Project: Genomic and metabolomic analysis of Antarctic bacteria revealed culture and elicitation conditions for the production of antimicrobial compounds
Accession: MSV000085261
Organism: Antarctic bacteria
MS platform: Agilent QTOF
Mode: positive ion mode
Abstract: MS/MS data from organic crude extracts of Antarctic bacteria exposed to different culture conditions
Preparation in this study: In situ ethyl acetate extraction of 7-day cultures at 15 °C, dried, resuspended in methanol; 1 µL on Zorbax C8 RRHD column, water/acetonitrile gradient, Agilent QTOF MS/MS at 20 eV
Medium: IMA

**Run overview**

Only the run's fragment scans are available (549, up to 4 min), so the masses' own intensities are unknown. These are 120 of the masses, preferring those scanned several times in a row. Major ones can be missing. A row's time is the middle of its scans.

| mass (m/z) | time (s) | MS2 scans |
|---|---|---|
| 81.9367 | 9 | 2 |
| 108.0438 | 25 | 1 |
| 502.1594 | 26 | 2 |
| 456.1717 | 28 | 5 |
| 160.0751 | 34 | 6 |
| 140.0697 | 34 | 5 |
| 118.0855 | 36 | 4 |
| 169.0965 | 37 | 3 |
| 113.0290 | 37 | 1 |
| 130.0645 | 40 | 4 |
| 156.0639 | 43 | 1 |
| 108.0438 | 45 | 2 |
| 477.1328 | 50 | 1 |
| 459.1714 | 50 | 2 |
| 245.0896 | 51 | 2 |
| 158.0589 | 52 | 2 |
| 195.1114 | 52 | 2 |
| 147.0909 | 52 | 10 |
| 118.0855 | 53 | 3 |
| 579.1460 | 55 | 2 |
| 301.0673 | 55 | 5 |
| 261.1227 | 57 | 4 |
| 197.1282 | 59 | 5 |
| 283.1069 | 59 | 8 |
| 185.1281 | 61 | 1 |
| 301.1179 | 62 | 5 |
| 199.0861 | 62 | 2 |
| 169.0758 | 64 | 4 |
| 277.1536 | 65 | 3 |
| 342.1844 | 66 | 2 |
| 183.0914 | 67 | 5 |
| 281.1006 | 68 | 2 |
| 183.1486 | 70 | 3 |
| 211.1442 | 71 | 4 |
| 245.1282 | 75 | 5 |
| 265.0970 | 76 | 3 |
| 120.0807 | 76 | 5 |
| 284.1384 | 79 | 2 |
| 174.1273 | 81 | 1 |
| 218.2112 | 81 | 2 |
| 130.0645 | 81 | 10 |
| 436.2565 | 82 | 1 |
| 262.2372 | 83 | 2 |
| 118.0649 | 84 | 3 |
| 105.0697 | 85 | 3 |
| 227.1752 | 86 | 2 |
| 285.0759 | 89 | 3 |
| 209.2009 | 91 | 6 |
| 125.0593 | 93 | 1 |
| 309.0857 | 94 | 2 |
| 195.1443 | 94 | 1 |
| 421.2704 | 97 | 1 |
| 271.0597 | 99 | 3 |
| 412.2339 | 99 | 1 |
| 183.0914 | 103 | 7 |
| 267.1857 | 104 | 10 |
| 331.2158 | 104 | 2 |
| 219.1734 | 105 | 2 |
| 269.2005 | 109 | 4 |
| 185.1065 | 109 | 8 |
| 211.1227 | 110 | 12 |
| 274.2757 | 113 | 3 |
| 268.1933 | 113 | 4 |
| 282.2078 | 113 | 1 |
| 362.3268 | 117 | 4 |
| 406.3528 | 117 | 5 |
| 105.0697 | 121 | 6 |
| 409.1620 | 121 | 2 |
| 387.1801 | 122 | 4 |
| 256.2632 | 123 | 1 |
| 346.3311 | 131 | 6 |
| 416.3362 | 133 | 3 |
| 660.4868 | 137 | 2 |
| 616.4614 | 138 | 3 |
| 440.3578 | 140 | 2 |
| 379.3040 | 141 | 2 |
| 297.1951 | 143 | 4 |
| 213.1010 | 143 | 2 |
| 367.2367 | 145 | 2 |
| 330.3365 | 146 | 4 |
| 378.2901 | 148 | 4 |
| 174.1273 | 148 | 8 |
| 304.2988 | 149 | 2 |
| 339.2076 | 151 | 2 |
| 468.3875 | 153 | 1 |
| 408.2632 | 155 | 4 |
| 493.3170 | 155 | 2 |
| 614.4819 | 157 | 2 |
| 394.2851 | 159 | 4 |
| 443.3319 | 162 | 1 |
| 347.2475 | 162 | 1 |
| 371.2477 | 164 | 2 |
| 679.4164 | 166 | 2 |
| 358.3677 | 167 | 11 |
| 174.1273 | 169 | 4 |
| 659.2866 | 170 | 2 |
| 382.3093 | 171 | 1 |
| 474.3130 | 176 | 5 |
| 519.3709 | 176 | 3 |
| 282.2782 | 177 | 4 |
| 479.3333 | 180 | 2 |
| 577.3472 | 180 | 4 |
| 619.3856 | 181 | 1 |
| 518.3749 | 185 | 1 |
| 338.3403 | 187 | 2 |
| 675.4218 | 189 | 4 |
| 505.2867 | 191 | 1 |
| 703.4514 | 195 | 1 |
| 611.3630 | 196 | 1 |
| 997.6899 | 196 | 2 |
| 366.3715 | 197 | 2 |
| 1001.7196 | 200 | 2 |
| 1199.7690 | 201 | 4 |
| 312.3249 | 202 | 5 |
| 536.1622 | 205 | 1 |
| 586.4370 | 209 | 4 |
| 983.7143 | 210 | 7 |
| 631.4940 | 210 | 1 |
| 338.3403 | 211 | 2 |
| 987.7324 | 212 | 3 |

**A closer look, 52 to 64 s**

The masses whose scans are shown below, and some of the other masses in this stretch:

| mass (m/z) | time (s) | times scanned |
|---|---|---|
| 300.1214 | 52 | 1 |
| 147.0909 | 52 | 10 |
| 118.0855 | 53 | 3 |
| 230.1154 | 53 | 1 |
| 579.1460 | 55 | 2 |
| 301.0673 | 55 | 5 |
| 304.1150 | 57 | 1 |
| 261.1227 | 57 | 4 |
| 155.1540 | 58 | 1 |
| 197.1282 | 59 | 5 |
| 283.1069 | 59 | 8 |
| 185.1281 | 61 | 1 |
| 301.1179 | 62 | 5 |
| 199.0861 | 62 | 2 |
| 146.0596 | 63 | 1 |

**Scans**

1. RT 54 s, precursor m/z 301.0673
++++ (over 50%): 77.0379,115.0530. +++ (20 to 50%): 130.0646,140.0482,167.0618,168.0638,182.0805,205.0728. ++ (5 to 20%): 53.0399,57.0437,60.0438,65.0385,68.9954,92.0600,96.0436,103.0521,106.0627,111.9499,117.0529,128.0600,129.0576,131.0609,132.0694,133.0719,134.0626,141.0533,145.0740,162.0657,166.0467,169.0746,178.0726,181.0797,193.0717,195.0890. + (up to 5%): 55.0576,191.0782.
Candidate ion formulas, none certain: C12H17N2O3S2+ 0.13. Low-mass fragments fit 117.0529 C5H9O3+, 65.0385 C5H5+, 60.0438 C2H6NO+, 57.0437 C2H5N2+, 53.0399 C4H5+.

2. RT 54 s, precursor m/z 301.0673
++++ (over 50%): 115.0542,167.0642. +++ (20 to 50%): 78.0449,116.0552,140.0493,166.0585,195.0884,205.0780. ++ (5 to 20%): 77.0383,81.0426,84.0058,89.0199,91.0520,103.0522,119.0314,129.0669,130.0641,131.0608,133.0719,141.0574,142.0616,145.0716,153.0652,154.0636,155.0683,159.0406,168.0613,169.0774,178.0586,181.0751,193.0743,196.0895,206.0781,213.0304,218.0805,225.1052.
Candidate ion formulas, none certain: C10H14N4O5P+ 0.10; C12H17N2O3S2+ 0.08. Low-mass fragments fit 115.0542 C9H7+.

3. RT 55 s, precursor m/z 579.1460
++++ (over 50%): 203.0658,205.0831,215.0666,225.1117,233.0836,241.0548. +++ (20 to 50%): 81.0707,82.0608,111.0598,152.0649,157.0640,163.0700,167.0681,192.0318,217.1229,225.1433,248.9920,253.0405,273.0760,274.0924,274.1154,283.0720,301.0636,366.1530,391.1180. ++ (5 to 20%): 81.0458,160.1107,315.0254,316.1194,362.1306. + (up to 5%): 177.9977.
Low-mass fragments fit 81.0707 C6H9+, 81.0458 C4H5N2+.

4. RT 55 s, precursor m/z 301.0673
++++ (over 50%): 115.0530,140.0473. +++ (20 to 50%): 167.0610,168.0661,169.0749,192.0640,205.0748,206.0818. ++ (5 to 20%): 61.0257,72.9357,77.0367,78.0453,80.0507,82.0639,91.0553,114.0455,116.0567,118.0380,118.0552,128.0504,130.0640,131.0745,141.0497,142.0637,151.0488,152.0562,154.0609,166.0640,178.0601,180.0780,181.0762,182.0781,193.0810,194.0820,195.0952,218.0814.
Best ion formula, uncertain: C14H14NaO6+. Another ion of the same compound would help confirm this.

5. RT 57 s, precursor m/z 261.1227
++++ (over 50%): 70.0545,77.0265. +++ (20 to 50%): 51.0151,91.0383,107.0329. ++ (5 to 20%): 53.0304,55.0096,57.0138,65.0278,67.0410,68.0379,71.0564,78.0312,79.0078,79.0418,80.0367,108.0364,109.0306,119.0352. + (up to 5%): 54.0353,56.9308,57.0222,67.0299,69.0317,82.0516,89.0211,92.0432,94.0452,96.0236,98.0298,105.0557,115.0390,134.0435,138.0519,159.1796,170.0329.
The ion is C14H17N2O3+. A better scan would help confirm this. Much of the strong signal is not assigned to this ion.

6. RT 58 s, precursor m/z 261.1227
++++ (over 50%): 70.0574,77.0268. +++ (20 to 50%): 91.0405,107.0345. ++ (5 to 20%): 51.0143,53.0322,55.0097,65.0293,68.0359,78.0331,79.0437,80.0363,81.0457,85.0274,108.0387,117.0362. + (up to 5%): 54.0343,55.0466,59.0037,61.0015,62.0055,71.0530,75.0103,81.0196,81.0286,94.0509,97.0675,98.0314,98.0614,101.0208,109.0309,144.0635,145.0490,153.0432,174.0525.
Likely cyclo(tyrosyl-prolyl), O=C1NC(Cc2ccc(O)cc2)C(=O)N2CCCC12 or a close isomer (C14H16N2O3, [M+H]+). Class: Carboxylic acids and derivatives. A better scan would help confirm this.
Peaks: 81.0457 = C4H5N2+; 85.0274 = C4H5O2+; 94.0509 = C2H8NO3+

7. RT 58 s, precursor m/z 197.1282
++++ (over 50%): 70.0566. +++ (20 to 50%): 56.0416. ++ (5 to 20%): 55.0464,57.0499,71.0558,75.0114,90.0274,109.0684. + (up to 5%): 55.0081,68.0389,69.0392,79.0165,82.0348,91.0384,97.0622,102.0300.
Best ion formula, uncertain: C10H17N2O2+. A better scan would help confirm this. Much of the strong signal is not assigned to this ion.

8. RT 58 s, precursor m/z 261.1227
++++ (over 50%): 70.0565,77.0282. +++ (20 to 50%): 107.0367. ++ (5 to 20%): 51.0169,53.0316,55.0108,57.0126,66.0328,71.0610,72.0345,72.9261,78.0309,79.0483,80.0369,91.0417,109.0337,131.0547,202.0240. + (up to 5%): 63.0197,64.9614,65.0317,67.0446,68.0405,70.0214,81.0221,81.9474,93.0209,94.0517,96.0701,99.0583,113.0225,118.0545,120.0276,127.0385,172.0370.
The ion is C14H17N2O3+. A better scan would help confirm this. Much of the strong signal is not assigned to this ion.

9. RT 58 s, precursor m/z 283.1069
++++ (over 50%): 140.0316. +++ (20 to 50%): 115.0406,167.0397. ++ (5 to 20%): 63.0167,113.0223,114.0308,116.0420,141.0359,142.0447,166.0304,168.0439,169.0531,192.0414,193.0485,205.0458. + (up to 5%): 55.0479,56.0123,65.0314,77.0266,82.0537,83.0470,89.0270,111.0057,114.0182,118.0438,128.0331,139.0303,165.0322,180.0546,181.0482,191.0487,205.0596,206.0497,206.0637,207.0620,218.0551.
Comes out with scan 6, and together they fit one molecule, C14H16N2O3, as [M+H]+ there and [M+Na]+ here. From this scan alone: The ion is C16H15N2O3+. A better scan would help confirm this. Much of the strong signal is not assigned to this ion.

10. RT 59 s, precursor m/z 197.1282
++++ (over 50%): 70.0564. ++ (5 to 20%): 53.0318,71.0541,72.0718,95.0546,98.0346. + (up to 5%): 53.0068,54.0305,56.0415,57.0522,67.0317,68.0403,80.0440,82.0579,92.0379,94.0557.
Best ion formula, uncertain: C10H17N2O2+. A better scan would help confirm this. Much of the strong signal is not assigned to this ion.

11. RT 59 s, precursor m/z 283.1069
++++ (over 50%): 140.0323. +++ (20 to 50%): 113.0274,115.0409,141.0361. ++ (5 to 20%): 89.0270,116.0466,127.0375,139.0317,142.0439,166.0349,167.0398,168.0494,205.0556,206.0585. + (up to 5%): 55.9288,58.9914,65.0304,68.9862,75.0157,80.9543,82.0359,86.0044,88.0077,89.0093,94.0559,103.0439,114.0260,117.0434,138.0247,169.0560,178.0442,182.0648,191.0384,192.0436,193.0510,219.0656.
Elutes with scan 6, and the two masses fit one molecule, C14H16N2O3, as [M+H]+ there and [M+Na]+ here. Without that clue: Likely formula C16H14N2O3 ([M+H]+, ion C16H15N2O3+). Class: Harmala alkaloids. A better scan would help confirm this.
Peaks: 127.0375 = C6H7O3+; 140.0323 = C6H6NO3+; 206.0585 = C14H8NO+

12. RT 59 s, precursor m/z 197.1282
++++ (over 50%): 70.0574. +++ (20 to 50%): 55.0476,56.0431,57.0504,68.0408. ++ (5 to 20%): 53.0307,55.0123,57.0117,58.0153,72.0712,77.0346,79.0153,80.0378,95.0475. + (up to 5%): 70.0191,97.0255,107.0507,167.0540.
Best ion formula, uncertain: C10H17N2O2+. A better scan would help confirm this. Much of the strong signal is not assigned to this ion.

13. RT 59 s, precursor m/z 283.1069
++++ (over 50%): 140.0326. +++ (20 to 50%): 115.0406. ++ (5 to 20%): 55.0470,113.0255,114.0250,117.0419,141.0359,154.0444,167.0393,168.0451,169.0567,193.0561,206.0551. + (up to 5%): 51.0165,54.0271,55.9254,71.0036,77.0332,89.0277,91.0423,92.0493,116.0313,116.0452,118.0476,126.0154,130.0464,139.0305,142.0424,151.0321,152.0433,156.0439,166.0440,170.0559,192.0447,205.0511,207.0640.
Comes out with scan 6, and together they fit one molecule, C14H16N2O3, as [M+H]+ there and [M+Na]+ here. From this scan alone: Likely formula C16H14N2O3 ([M+H]+, ion C16H15N2O3+). Class: Harmala alkaloids. A better scan would help confirm this.
Peaks: 140.0326 = C6H6NO3+

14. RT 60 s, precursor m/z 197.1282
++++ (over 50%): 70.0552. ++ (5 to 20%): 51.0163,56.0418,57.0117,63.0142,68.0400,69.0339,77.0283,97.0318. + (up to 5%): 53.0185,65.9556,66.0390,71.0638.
Best ion formula, uncertain: C10H17N2O2+. A better scan would help confirm this. Much of the strong signal is not assigned to this ion.

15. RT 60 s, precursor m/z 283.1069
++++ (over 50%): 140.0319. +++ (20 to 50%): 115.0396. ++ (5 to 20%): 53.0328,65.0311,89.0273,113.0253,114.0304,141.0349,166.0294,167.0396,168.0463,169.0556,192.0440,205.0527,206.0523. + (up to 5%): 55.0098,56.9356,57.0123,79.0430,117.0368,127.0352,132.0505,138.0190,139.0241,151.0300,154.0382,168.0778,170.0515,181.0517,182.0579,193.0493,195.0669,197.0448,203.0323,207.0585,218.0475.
Appears at about the same time as scan 6, and together they fit one molecule, C14H16N2O3, as [M+H]+ there and [M+Na]+ here. Without that clue: The ion is C16H15N2O3+. A better scan would help confirm this. Much of the strong signal is not assigned to this ion.

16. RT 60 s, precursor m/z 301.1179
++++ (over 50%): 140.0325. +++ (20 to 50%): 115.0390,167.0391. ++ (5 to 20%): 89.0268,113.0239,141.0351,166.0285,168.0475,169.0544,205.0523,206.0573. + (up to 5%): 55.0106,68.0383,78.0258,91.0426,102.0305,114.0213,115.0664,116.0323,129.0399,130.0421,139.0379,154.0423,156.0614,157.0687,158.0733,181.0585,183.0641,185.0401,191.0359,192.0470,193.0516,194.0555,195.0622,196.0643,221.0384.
Likely formula C16H16N2O4 ([M+H]+, ion C16H17N2O4+). A better scan would help confirm this.
Possible structures for C16H16N2O4 [M+H]+ (probability): 3,4,5-trihydroxy-1-(9H-pyrido[3,4-b]indol-1-yl)pentan-1-one, O=C(CC(O)C(O)CO)c1nccc2c1[nH]c1ccccc12 0.42; other 0.58
Peaks: 113.0239 = C5H5O3+; 115.0390 = C5H7O3+; 140.0325 = C6H6NO3+

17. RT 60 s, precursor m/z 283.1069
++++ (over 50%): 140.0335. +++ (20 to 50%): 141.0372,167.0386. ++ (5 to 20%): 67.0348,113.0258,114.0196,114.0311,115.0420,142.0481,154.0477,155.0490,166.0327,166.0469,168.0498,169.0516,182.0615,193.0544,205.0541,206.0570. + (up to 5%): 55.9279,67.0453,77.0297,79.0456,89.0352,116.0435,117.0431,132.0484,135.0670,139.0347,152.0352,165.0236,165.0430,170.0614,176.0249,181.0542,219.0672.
Comes out with scan 6, and together they fit one molecule, C14H16N2O3, as [M+H]+ there and [M+Na]+ here. Without that clue: Likely formula C16H14N2O3 ([M+H]+, ion C16H15N2O3+). A better scan would help confirm this.
Peaks: 114.0196 = C4H4NO3+; 140.0335 = C6H6NO3+; 142.0481 = C6H8NO3+; 155.0490 = C11H7O+

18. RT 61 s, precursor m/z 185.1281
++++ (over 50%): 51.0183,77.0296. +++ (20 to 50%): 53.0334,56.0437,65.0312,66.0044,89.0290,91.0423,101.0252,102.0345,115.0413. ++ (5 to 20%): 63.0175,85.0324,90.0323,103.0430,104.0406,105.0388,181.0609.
Best ion formula, uncertain: C9H17N2O2+. A better scan would help confirm this. Much of the strong signal is not assigned to this ion.

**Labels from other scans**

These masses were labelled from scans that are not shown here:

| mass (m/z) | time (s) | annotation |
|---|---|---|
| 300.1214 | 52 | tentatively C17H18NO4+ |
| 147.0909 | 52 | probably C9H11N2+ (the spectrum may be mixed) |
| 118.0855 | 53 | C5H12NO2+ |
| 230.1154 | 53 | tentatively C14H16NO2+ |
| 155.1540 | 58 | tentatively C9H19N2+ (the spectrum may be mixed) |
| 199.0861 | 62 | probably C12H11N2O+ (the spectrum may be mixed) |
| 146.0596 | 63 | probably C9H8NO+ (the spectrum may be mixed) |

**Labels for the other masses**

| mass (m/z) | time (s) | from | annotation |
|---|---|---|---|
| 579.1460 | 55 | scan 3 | unassigned |
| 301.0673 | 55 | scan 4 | tentatively C14H14NaO6+ |
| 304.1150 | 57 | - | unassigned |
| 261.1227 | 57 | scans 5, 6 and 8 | likely cyclo(tyrosyl-prolyl) or an isomer, C14H16N2O3 [M+H]+ |
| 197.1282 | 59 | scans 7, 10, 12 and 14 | tentatively C10H17N2O2+ (the spectrum may be mixed) |
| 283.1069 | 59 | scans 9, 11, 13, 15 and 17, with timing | probably C16H14N2O3 [M+H]+, though it may just be [M+Na]+ of the molecule that gives 261.1227 (likely cyclo(tyrosyl-prolyl) or an isomer) |
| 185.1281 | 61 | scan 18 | tentatively C9H17N2O2+ (the spectrum may be mixed) |
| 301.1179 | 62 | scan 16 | probably C16H16N2O4 [M+H]+ |